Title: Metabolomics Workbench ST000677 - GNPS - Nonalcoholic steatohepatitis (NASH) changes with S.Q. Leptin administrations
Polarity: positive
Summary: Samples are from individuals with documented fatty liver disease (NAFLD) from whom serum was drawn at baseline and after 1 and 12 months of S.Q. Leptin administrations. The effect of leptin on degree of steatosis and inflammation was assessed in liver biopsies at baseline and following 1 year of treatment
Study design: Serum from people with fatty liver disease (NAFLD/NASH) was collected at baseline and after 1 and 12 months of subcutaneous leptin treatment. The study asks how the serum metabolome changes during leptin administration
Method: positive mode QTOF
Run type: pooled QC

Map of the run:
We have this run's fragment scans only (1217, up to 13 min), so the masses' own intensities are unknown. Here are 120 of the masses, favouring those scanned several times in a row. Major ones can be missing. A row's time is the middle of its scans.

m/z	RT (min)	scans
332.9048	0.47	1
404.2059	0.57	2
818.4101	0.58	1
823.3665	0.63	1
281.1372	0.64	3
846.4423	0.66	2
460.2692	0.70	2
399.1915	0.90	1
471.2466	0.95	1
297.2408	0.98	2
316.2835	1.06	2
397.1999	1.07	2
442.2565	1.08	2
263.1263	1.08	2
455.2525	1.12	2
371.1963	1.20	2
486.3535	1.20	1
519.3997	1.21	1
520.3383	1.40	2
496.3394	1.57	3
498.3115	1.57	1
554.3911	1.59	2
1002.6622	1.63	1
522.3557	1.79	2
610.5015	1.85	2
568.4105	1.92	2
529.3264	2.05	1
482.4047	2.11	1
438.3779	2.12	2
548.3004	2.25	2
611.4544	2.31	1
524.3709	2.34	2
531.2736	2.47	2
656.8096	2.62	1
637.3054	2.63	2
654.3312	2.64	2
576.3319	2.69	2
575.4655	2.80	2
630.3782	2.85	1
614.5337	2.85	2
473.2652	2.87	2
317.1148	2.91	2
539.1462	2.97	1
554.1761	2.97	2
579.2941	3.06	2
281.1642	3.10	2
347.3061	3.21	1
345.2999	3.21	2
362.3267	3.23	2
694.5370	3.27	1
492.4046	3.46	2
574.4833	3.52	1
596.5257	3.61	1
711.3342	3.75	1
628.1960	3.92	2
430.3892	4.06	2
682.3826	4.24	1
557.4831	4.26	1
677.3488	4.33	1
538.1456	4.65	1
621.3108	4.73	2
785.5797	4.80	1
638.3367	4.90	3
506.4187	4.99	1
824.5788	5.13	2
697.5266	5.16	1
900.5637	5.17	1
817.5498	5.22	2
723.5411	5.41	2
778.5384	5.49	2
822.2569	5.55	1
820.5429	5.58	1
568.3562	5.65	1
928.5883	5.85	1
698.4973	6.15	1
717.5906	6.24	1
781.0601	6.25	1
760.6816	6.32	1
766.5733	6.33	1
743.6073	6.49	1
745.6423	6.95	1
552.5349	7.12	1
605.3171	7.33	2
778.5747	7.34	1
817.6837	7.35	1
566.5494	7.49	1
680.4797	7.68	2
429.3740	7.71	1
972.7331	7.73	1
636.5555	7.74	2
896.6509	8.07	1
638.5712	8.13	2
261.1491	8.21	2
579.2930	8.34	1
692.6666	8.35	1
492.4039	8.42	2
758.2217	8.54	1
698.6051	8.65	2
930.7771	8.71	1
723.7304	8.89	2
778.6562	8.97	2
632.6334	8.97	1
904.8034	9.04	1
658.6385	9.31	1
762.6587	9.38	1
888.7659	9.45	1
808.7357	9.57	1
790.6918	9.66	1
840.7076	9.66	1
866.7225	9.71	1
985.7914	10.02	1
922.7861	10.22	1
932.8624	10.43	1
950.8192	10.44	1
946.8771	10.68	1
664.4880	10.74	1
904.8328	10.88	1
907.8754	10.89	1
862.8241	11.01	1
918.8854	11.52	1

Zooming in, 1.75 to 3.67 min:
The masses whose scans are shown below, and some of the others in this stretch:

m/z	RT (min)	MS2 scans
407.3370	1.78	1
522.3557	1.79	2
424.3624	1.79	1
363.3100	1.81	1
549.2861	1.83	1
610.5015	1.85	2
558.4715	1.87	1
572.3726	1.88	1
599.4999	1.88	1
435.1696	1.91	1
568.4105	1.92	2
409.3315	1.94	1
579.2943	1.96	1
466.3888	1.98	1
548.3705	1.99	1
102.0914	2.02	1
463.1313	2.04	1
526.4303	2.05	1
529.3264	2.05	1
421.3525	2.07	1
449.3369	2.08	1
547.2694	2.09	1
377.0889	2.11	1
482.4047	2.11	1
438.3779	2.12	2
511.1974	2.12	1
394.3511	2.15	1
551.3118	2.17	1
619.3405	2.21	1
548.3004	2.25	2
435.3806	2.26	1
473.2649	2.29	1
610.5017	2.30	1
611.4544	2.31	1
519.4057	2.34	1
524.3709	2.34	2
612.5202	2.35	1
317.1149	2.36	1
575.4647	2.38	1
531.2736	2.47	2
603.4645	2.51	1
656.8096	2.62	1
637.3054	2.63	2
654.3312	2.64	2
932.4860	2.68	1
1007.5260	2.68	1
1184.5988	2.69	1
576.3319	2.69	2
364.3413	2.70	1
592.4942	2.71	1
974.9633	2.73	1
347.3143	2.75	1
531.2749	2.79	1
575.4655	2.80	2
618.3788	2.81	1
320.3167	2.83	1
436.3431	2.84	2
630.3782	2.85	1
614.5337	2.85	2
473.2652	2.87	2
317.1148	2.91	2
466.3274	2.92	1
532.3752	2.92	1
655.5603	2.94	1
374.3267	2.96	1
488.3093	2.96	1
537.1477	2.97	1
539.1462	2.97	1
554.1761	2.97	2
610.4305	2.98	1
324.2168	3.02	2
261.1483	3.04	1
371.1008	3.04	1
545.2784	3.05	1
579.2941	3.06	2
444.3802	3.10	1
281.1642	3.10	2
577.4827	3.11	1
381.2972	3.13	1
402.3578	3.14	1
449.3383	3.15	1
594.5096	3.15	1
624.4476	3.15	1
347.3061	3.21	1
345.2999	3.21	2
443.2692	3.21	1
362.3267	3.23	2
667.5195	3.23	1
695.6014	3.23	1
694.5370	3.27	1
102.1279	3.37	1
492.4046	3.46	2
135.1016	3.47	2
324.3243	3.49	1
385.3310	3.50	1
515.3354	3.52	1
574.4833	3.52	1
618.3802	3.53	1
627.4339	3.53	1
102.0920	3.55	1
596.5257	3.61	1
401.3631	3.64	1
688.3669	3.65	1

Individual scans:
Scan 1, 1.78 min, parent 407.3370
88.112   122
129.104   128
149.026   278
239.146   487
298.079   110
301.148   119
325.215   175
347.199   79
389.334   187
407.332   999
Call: Low-mass fragments fit 88.112 C5H14N+. No confident formula. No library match.

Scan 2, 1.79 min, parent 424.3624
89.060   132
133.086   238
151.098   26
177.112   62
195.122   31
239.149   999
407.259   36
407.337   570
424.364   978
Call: [M+NH4]+ of C22H46O6; probably Laureth-5, CCCCCCCCCCCCOCCOCCOCCOCCOCCO or a near isomer. Likely class: Organooxygen compounds.
Fragment ions: m/z 239.149 C10H23O6+ | m/z 407.337 C22H47O6+ | m/z 424.364 precursor

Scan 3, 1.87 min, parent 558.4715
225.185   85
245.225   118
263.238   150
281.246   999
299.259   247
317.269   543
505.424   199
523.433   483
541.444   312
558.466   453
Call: Ion formula probably C32H64NO6+.
Fragment ions: m/z 225.185 C14H25O2+ | m/z 245.225 C18H29+ | m/z 263.238 C18H31O+ | m/z 281.246 C18H33O2+ | m/z 299.259 C18H35O3+ | m/z 317.269 C18H37O4+ | m/z 505.424 C32H57O4+ | m/z 523.433 C32H59O5+ | m/z 541.444 C32H61O6+ | m/z 558.466 precursor

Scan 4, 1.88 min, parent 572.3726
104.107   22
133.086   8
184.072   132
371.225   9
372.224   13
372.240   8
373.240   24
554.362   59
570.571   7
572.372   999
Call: LPC 22:4, C30H54NO7P, [M+H]+; lysophosphatidylcholine by its class-specific fragments. Double-bond position and branching are not determined.
Fragment ions: m/z 104.107 C5H14NO+ | m/z 184.072 C5H15NO4P+ | m/z 554.362 C30H53NO6P+ | m/z 572.372 precursor

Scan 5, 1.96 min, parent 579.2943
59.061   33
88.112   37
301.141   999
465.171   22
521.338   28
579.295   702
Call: Composition C32H44NaO8+; not identified further. This scan alone may not settle the call.

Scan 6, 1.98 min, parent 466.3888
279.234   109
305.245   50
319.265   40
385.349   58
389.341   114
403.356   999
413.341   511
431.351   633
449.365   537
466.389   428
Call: Composition C28H52NO4+; not identified further.
Fragment ions: m/z 305.245 C20H33O2+ | m/z 319.265 C21H35O2+ | m/z 389.341 C26H45O2+ | m/z 403.356 C27H47O2+ | m/z 413.341 C28H45O2+ | m/z 431.351 C28H47O3+ | m/z 449.365 C28H49O4+ | m/z 466.389 precursor

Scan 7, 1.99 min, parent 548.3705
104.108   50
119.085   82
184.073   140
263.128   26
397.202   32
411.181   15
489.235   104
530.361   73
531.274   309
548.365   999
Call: [M+H]+ of LPC 20:2, C28H54NO7P (rule-based lipid annotation).
Fragment ions: m/z 104.108 C5H14NO+ | m/z 119.085 C9H11+ | m/z 184.073 C5H15NO4P+ | m/z 263.128 C15H19O4+ | m/z 530.361 C28H53NO6P+ | m/z 548.365 precursor

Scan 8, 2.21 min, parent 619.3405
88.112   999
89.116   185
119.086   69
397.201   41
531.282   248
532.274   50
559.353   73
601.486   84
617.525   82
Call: Low-mass fragments fit 119.086 C9H11+, 88.112 C5H14N+. No confident formula. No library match.

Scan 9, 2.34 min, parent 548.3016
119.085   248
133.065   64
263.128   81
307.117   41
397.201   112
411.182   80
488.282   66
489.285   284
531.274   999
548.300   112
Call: Ion formula probably C33H42NO6+. This scan alone may not settle the call.
Fragment ions: m/z 119.085 C9H11+ | m/z 133.065 C9H9O+ | m/z 263.128 C15H19O4+ | m/z 307.117 C16H19O6+ | m/z 397.201 C24H29O5+ | m/z 411.182 C24H27O6+ | m/z 488.282 C31H38NO4+ | m/z 489.285 C31H39NO4+• | m/z 531.274 C33H39O6+ | m/z 548.300 precursor

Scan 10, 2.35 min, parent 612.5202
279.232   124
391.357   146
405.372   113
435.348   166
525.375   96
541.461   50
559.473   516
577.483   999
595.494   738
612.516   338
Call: C36H70NO6+; most likely C36H66O6 as [M+NH4]+. No structure assigned.
Fragment ions: m/z 279.232 C18H31O2+ | m/z 391.357 C26H47O2+ | m/z 405.372 C27H49O2+ | m/z 541.461 C36H61O3+ | m/z 559.473 C36H63O4+ | m/z 577.483 C36H65O5+ | m/z 595.494 C36H67O6+ | m/z 612.516 precursor

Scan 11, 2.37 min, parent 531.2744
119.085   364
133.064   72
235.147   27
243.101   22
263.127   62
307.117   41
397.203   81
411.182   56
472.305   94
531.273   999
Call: Ion formula probably C33H39O6+. This ion alone may not settle the call.
Fragment ions: m/z 119.085 C9H11+ | m/z 133.064 C9H9O+ | m/z 235.147 C18H19+ | m/z 243.101 C15H15O3+ | m/z 263.127 C15H19O4+ | m/z 307.117 C16H19O6+ | m/z 397.203 C24H29O5+ | m/z 411.182 C24H27O6+ | m/z 531.273 precursor

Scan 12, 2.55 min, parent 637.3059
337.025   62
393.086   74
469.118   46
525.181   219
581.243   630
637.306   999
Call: Ion formula probably C33H51O8P2+. This ion alone may not settle the call.
Fragment ions: m/z 393.086 C15H23O8P2+ | m/z 469.118 C21H27O8P2+ | m/z 525.181 C25H35O8P2+ | m/z 581.243 C29H43O8P2+ | m/z 637.306 precursor

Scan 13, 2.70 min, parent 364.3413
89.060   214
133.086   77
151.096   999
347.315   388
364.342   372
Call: [M+NH4]+ of C20H42O4; probably 2-[2-(2-tetradecoxyethoxy)ethoxy]ethanol, CCCCCCCCCCCCCCOCCOCCOCCO or a near isomer. Likely class: Organooxygen compounds.
Fragment ions: m/z 151.096 C6H15O4+ | m/z 347.315 C20H43O4+ | m/z 364.342 precursor

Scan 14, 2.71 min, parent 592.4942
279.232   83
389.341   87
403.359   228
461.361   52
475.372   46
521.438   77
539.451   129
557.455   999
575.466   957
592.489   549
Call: C36H66NO5+; most likely C36H62O5 as [M+NH4]+. No structure assigned.
Fragment ions: m/z 279.232 C18H31O2+ | m/z 389.341 C26H45O2+ | m/z 403.359 C27H47O2+ | m/z 461.361 C29H49O4+ | m/z 521.438 C36H57O2+ | m/z 557.455 C36H61O4+ | m/z 575.466 C36H63O5+ | m/z 592.489 precursor

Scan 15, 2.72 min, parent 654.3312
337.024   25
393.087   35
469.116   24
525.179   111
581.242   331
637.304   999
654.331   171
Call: [M+NH4]+ of C33H50O8P2; best candidate, uncertain: CC(C)(C)c1ccc(OP2(=O)OCC3(CO2)COP(=O)(Oc2ccc(C(C)(C)C)cc2C(C)(C)C)OC3)c(C(C)(C)C)c1.
Fragment ions: m/z 525.179 C25H35O8P2+ | m/z 581.242 C29H43O8P2+ | m/z 637.304 C33H51O8P2+ | m/z 654.331 precursor
Ranked candidates for C33H50O8P2 [M+NH4]+: 0.63 CC(C)(C)c1ccc(OP2(=O)OCC3(CO2)COP(=O)(Oc2ccc(C(C)(C)C)cc2C(C)(C)C)OC3)c(C(C)(C)C)c1 | 0.37 none of these

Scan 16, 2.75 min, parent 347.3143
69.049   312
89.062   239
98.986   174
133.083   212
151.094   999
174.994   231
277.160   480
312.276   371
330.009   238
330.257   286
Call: Appears at about the same time as scan 13, and together they fit one molecule, C20H42O4, as [M+NH4]+ there and [M+H]+ here. The ion is then C20H43O4+.

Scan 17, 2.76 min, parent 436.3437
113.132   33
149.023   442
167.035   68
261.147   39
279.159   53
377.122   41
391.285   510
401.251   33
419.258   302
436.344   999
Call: C26H46NO4+; most likely C26H42O4 as [M+NH4]+. No structure assigned. Likely class: Benzene and substituted derivatives.
Fragment ions: m/z 113.132 C8H17+ | m/z 149.023 C8H5O3+ | m/z 167.035 C8H7O4+ | m/z 279.159 C16H23O4+ | m/z 391.285 C24H39O4+ | m/z 436.344 precursor

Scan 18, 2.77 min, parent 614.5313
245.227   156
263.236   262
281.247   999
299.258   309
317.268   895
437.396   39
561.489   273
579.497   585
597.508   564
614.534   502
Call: C36H72NO6+; most likely C36H68O6 as [M+NH4]+. No structure assigned.
Fragment ions: m/z 245.227 C18H29+ | m/z 263.236 C18H31O+ | m/z 281.247 C18H33O2+ | m/z 299.258 C18H35O3+ | m/z 317.268 C18H37O4+ | m/z 561.489 C36H65O4+ | m/z 579.497 C36H67O5+ | m/z 597.508 C36H69O6+ | m/z 614.534 precursor

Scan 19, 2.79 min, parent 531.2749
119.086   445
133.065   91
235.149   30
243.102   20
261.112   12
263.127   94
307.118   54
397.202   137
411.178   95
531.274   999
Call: Low-mass fragments fit 119.086 C9H11+. Ranked ion formulas (unconfirmed): C33H39O6+ 0.27. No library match.

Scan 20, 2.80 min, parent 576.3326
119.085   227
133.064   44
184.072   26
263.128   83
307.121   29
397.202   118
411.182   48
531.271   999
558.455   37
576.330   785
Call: Losses from the precursor: C2H7N to 531.271. Low-mass fragments fit 119.085 C9H11+. No confident formula. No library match.

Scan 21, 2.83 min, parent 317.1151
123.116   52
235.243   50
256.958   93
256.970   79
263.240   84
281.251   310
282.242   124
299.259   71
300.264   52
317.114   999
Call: Low-mass fragments fit 123.116 C9H15+. No confident formula. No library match.

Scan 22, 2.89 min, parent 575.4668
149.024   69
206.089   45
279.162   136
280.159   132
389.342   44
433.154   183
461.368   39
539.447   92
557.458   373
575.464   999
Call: Ion formula probably C36H63O5+. This ion alone may not settle the call.
Fragment ions: m/z 149.024 C8H5O3+ | m/z 389.342 C26H45O2+ | m/z 539.447 C36H59O3+ | m/z 557.458 C36H61O4+ | m/z 575.464 precursor

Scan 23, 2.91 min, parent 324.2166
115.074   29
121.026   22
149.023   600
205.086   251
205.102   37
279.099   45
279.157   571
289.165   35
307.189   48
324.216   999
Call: Ion formula probably C18H30NO4+. This scan alone may not settle the call.

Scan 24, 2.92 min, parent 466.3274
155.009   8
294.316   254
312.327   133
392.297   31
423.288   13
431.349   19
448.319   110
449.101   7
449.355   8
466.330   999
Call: C23H49NO6P+; most likely C23H48NO6P as [M+H]+. No structure assigned. Likely class: Glycerophospholipids.
Fragment ions: m/z 294.316 C20H40N+ | m/z 312.327 C20H42NO+ | m/z 423.288 C21H44O6P+ | m/z 448.319 C23H47NO5P+ | m/z 466.330 precursor

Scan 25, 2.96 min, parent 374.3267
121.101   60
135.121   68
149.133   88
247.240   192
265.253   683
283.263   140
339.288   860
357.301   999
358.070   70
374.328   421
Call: Lipid MG 18:1 (C21H40O4, [M+NH4]+); chains and positions are not fixed.
Fragment ions: m/z 121.101 C9H13+ | m/z 149.133 C11H17+ | m/z 265.253 C18H33O+ | m/z 283.263 C18H35O2+ | m/z 339.288 C21H39O3+ | m/z 357.301 C21H41O4+ | m/z 374.328 precursor

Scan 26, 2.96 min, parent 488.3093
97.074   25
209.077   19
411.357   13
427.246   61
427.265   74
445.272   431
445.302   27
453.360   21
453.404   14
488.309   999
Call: Elutes with scan 24, and the two masses fit one molecule, C23H48NO6P, as [M+H]+ there and [M+Na]+ here. The ion is then C23H48NNaO6P+.
Fragment ions: m/z 445.272 C21H43NaO6P+ | m/z 445.302 C22H47NaO5P+ | m/z 488.309 precursor

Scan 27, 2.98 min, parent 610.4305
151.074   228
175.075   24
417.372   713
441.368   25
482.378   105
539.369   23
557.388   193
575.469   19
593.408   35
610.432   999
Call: Composition C34H60NO8+; not identified further. Likely class: Prenol lipids.
Fragment ions: m/z 151.074 C9H11O2+ | m/z 417.372 C28H49O2+ | m/z 482.378 C32H50O3+• | m/z 557.388 C30H55NO8+• | m/z 593.408 C34H57O8+ | m/z 610.432 precursor

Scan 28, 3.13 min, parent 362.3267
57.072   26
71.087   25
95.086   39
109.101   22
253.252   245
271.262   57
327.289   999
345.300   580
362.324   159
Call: Likely the lipid MG 17:0 (C20H40O4, [M+NH4]+).
Fragment ions: m/z 253.252 C17H33O+ | m/z 271.262 C17H35O2+ | m/z 327.289 C20H39O3+ | m/z 345.300 C20H41O4+ | m/z 362.324 precursor

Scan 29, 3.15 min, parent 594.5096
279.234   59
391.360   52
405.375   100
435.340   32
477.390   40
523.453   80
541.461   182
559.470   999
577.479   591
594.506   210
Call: C36H68NO5+; most likely C36H64O5 as [M+NH4]+. No structure assigned.
Fragment ions: m/z 405.375 C27H49O2+ | m/z 523.453 C36H59O2+ | m/z 541.461 C36H61O3+ | m/z 559.470 C36H63O4+ | m/z 577.479 C36H65O5+ | m/z 594.506 precursor

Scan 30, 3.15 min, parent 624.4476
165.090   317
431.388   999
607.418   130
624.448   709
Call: C35H62NO8+; most likely C35H58O8 as [M+NH4]+. No structure assigned. Likely class: Prenol lipids.
Fragment ions: m/z 165.090 C10H13O2+ | m/z 431.388 C29H51O2+ | m/z 607.418 C35H59O8+ | m/z 624.448 precursor
Ranked candidates for C35H58O8 [M+NH4]+: 0.23 Cc1c(C)c2c(c(C)c1OC1OC(C(=O)O)C(O)C(O)C1O)CCC(C)(CCCC(C)CCCC(C)CCCC(C)C)O2 (in silico) | 0.77 none of these

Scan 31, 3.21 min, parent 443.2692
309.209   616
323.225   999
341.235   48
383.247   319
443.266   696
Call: Losses from the precursor: C2H4O2 to 383.247. Ranked ion formulas (unconfirmed): C29H35N2O2+ 0.30. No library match.

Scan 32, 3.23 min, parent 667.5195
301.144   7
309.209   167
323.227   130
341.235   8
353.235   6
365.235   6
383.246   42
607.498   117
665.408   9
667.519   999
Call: Losses from the precursor: C2H4O2 to 607.498. Ranked ion formulas (unconfirmed): C36H77O6P2+ 0.31. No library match.

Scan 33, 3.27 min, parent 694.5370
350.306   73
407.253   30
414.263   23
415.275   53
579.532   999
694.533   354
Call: Composition C37H77NO8P+; not identified further.

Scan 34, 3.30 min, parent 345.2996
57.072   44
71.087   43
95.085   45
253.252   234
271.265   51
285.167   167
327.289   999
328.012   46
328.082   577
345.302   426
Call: Appears at about the same time as scan 28, and the two masses fit one molecule, C20H40O4, as [M+NH4]+ there and [M+H]+ here. A weak lead: MG 17:0, C20H40O4, [M+H]+.
Fragment ions: m/z 95.085 C7H11+ | m/z 253.252 C17H33O+ | m/z 271.265 C17H35O2+ | m/z 327.289 C20H39O3+ | m/z 345.302 precursor

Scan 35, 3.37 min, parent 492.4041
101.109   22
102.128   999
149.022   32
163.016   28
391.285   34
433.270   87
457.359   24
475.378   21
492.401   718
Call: Ion formula probably C30H54NO4+.

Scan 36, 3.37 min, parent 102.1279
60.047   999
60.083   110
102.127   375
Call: Ion formula probably C6H16N+.

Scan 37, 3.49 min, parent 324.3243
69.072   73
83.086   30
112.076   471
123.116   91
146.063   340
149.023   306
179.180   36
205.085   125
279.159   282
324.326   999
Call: Low-mass fragments fit 123.116 C9H15+, 83.086 C6H11+. No confident formula. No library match.

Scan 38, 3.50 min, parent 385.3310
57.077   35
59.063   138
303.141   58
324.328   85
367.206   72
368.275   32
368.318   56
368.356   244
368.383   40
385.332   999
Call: Ion formula probably C23H45O4+. This ion alone may not settle the call.

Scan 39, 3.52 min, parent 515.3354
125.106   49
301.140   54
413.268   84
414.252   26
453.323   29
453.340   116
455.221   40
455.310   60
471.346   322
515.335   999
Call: Ion formula probably C29H48NaO6+.
Fragment ions: m/z 301.140 C16H22NaO4+ | m/z 453.323 C26H45O6+ | m/z 455.310 C27H44NaO4+ | m/z 471.346 C28H48NaO4+ | m/z 515.335 precursor

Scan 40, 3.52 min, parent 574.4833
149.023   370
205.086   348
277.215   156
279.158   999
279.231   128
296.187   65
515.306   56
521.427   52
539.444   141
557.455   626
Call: Ion formula probably C36H64NO4+.
Fragment ions: m/z 149.023 C8H5O3+ | m/z 205.086 C12H13O3+ | m/z 277.215 C18H29O2+ | m/z 279.158 C16H23O4+ | m/z 279.231 C18H31O2+ | m/z 296.187 C16H26NO4+ | m/z 539.444 C36H59O3+ | m/z 557.455 C36H61O4+

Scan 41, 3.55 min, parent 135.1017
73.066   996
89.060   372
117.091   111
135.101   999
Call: Composition C6H15O3+; not identified further.

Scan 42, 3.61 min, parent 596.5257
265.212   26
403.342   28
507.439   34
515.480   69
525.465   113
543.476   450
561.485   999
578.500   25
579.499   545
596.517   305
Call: Ion formula probably C36H70NO5+.
Fragment ions: m/z 515.480 C35H63O2+ | m/z 525.465 C36H61O2+ | m/z 543.476 C36H63O3+ | m/z 561.485 C36H65O4+ | m/z 579.499 C36H67O5+ | m/z 596.517 precursor

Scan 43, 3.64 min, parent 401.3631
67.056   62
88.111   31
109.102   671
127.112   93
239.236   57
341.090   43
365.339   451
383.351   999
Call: C24H49O4+; most likely C24H48O4 as [M+H]+. No structure assigned. Likely class: Fatty Acyls.
Fragment ions: m/z 109.102 C8H13+ | m/z 127.112 C8H15O+ | m/z 239.236 C16H31O+ | m/z 365.339 C24H45O2+ | m/z 383.351 C24H47O3+

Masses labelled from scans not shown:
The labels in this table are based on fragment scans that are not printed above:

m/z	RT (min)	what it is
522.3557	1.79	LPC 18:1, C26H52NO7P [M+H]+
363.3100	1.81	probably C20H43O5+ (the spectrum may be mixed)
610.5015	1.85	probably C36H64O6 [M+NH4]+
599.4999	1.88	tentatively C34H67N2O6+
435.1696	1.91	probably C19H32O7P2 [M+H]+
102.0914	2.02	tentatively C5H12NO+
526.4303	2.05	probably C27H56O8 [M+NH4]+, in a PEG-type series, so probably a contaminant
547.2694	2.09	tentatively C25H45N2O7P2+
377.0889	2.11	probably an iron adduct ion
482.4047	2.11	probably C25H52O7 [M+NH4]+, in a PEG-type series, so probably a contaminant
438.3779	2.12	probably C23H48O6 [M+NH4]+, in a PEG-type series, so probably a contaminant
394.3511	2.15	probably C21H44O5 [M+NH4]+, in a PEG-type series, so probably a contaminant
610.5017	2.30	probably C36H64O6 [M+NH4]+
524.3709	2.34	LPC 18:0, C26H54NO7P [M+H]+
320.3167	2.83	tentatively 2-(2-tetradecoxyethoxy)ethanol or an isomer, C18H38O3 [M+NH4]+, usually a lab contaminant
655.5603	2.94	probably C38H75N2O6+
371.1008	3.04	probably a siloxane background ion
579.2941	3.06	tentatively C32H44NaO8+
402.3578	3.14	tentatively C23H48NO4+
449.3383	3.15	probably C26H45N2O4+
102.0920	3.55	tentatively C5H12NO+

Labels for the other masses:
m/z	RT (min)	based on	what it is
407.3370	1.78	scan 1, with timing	probably [M+H]+ of the molecule that gives 424.3624 (likely Laureth-5 or an isomer), usually a lab contaminant
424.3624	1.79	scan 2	likely Laureth-5 or an isomer, C22H46O6 [M+NH4]+, usually a lab contaminant
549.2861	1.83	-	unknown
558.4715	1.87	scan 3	tentatively C32H64NO6+
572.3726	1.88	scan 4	LPC 22:4, C30H54NO7P [M+H]+
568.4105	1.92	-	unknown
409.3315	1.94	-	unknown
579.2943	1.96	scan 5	probably C32H44NaO8+
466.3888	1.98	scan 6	C28H52NO4+
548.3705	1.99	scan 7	LPC 20:2, C28H54NO7P [M+H]+
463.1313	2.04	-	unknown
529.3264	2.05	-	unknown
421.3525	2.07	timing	probably [M+H]+ of the molecule that gives 438.3779 (C23H48O6), in a PEG-type series, so probably a contaminant
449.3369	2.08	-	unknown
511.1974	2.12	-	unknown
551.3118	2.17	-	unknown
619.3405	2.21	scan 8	unknown
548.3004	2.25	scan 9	tentatively C33H42NO6+
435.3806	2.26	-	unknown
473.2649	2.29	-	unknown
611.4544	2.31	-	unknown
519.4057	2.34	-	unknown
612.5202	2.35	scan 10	probably C36H66O6 [M+NH4]+
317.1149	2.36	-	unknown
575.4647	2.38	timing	probably [M+H-H2O]+ of the molecule that gives 610.5017 (C36H64O6)
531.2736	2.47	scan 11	tentatively C33H39O6+
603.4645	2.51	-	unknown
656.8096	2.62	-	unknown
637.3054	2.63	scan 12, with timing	probably [M+H]+ of the molecule that gives 654.3312 (C33H50O8P2), usually a lab contaminant
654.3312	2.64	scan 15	tentatively CC(C)(C)c1ccc(OP2(=O)OCC3(CO2)COP(=O)(Oc2ccc(C(C)(C)C)cc2C(C)(C)C)OC3)c(C(C)(C)C)c1, C33H50O8P2 [M+NH4]+, usually a lab contaminant
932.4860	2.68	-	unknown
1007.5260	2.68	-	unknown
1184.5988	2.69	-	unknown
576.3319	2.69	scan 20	unknown
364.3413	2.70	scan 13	likely 2-[2-(2-tetradecoxyethoxy)ethoxy]ethanol or an isomer, C20H42O4 [M+NH4]+, usually a lab contaminant
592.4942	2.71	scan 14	probably C36H62O5 [M+NH4]+
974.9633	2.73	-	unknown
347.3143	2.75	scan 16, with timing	probably [M+H]+ of the molecule that gives 364.3413 (likely 2-[2-(2-tetradecoxyethoxy)ethoxy]ethanol or an isomer), usually a lab contaminant
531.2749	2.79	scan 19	unknown
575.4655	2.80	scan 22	tentatively C36H63O5+
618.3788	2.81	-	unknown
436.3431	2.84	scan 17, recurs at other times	probably C26H42O4 [M+NH4]+ (perhaps background, or a peak's tail)
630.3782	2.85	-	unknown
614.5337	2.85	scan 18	probably C36H68O6 [M+NH4]+
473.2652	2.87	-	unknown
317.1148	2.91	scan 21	unknown
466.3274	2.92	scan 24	probably C23H48NO6P [M+H]+
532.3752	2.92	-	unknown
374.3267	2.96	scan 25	MG 18:1, C21H40O4 [M+NH4]+
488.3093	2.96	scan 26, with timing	probably [M+Na]+ of the molecule that gives 466.3274 (C23H48NO6P)
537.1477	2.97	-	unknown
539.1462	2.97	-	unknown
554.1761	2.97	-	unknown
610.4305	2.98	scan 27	C34H60NO8+
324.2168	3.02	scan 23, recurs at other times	tentatively C18H30NO4+ (perhaps background, or a peak's tail)
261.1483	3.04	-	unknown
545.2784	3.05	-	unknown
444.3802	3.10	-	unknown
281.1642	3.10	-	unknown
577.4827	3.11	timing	probably [M+H]+ of the molecule that gives 594.5096 (C36H64O5)
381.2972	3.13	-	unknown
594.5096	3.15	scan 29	probably C36H64O5 [M+NH4]+
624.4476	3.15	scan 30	probably C35H58O8 [M+NH4]+
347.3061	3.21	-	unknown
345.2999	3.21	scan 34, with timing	probably [M+H]+ of the molecule that gives 362.3267 (likely MG 17:0)
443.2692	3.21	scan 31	unknown
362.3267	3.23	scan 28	likely MG 17:0, C20H40O4 [M+NH4]+
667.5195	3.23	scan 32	unknown
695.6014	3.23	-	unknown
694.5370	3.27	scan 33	probably C37H77NO8P+
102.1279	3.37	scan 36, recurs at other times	tentatively C6H16N+ (perhaps background, or a peak's tail)
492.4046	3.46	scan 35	tentatively C30H54NO4+
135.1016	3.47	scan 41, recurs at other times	probably C6H15O3+ (perhaps background, or a peak's tail)
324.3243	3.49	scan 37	unknown
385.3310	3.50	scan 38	tentatively C23H45O4+
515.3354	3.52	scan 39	tentatively C29H48NaO6+
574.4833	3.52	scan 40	tentatively C36H64NO4+
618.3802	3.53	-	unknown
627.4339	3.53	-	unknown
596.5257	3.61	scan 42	tentatively C36H70NO5+
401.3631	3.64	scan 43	probably C24H48O4 [M+H]+
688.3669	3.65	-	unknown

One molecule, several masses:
- At 1.79 min, 2 masses probably come from one molecule, likely Laureth-5 or an isomer (C22H46O6), usually a lab contaminant: 424.3624 [M+NH4]+ and 407.3370 [M+H]+.
- At 2.12 min, 2 masses probably come from one molecule, C23H48O6, in a PEG-type series, so probably a contaminant: 438.3779 [M+NH4]+ and 421.3525 [M+H]+.
- At 2.30 min, 2 masses probably come from one molecule, C36H64O6: 610.5017 [M+NH4]+ and 575.4647 [M+H-H2O]+.
- At 2.64 min, 2 masses probably come from one molecule, tentatively CC(C)(C)c1ccc(OP2(=O)OCC3(CO2)COP(=O)(Oc2ccc(C(C)(C)C)cc2C(C)(C)C)OC3)c(C(C)(C)C)c1 (C33H50O8P2), usually a lab contaminant: 654.3312 [M+NH4]+ and 637.3054 [M+H]+.
- At 2.70 min, 2 masses probably come from one molecule, likely 2-[2-(2-tetradecoxyethoxy)ethoxy]ethanol or an isomer (C20H42O4), usually a lab contaminant: 364.3413 [M+NH4]+ and 347.3143 [M+H]+.
- At 2.92 min, 2 masses probably come from one molecule, C23H48NO6P: 466.3274 [M+H]+ and 488.3093 [M+Na]+.
- At 3.15 min, 2 masses probably come from one molecule, C36H64O5: 594.5096 [M+NH4]+ and 577.4827 [M+H]+.
- At 3.23 min, 2 masses probably come from one molecule, likely MG 17:0 (C20H40O4): 362.3267 [M+NH4]+ and 345.2999 [M+H]+.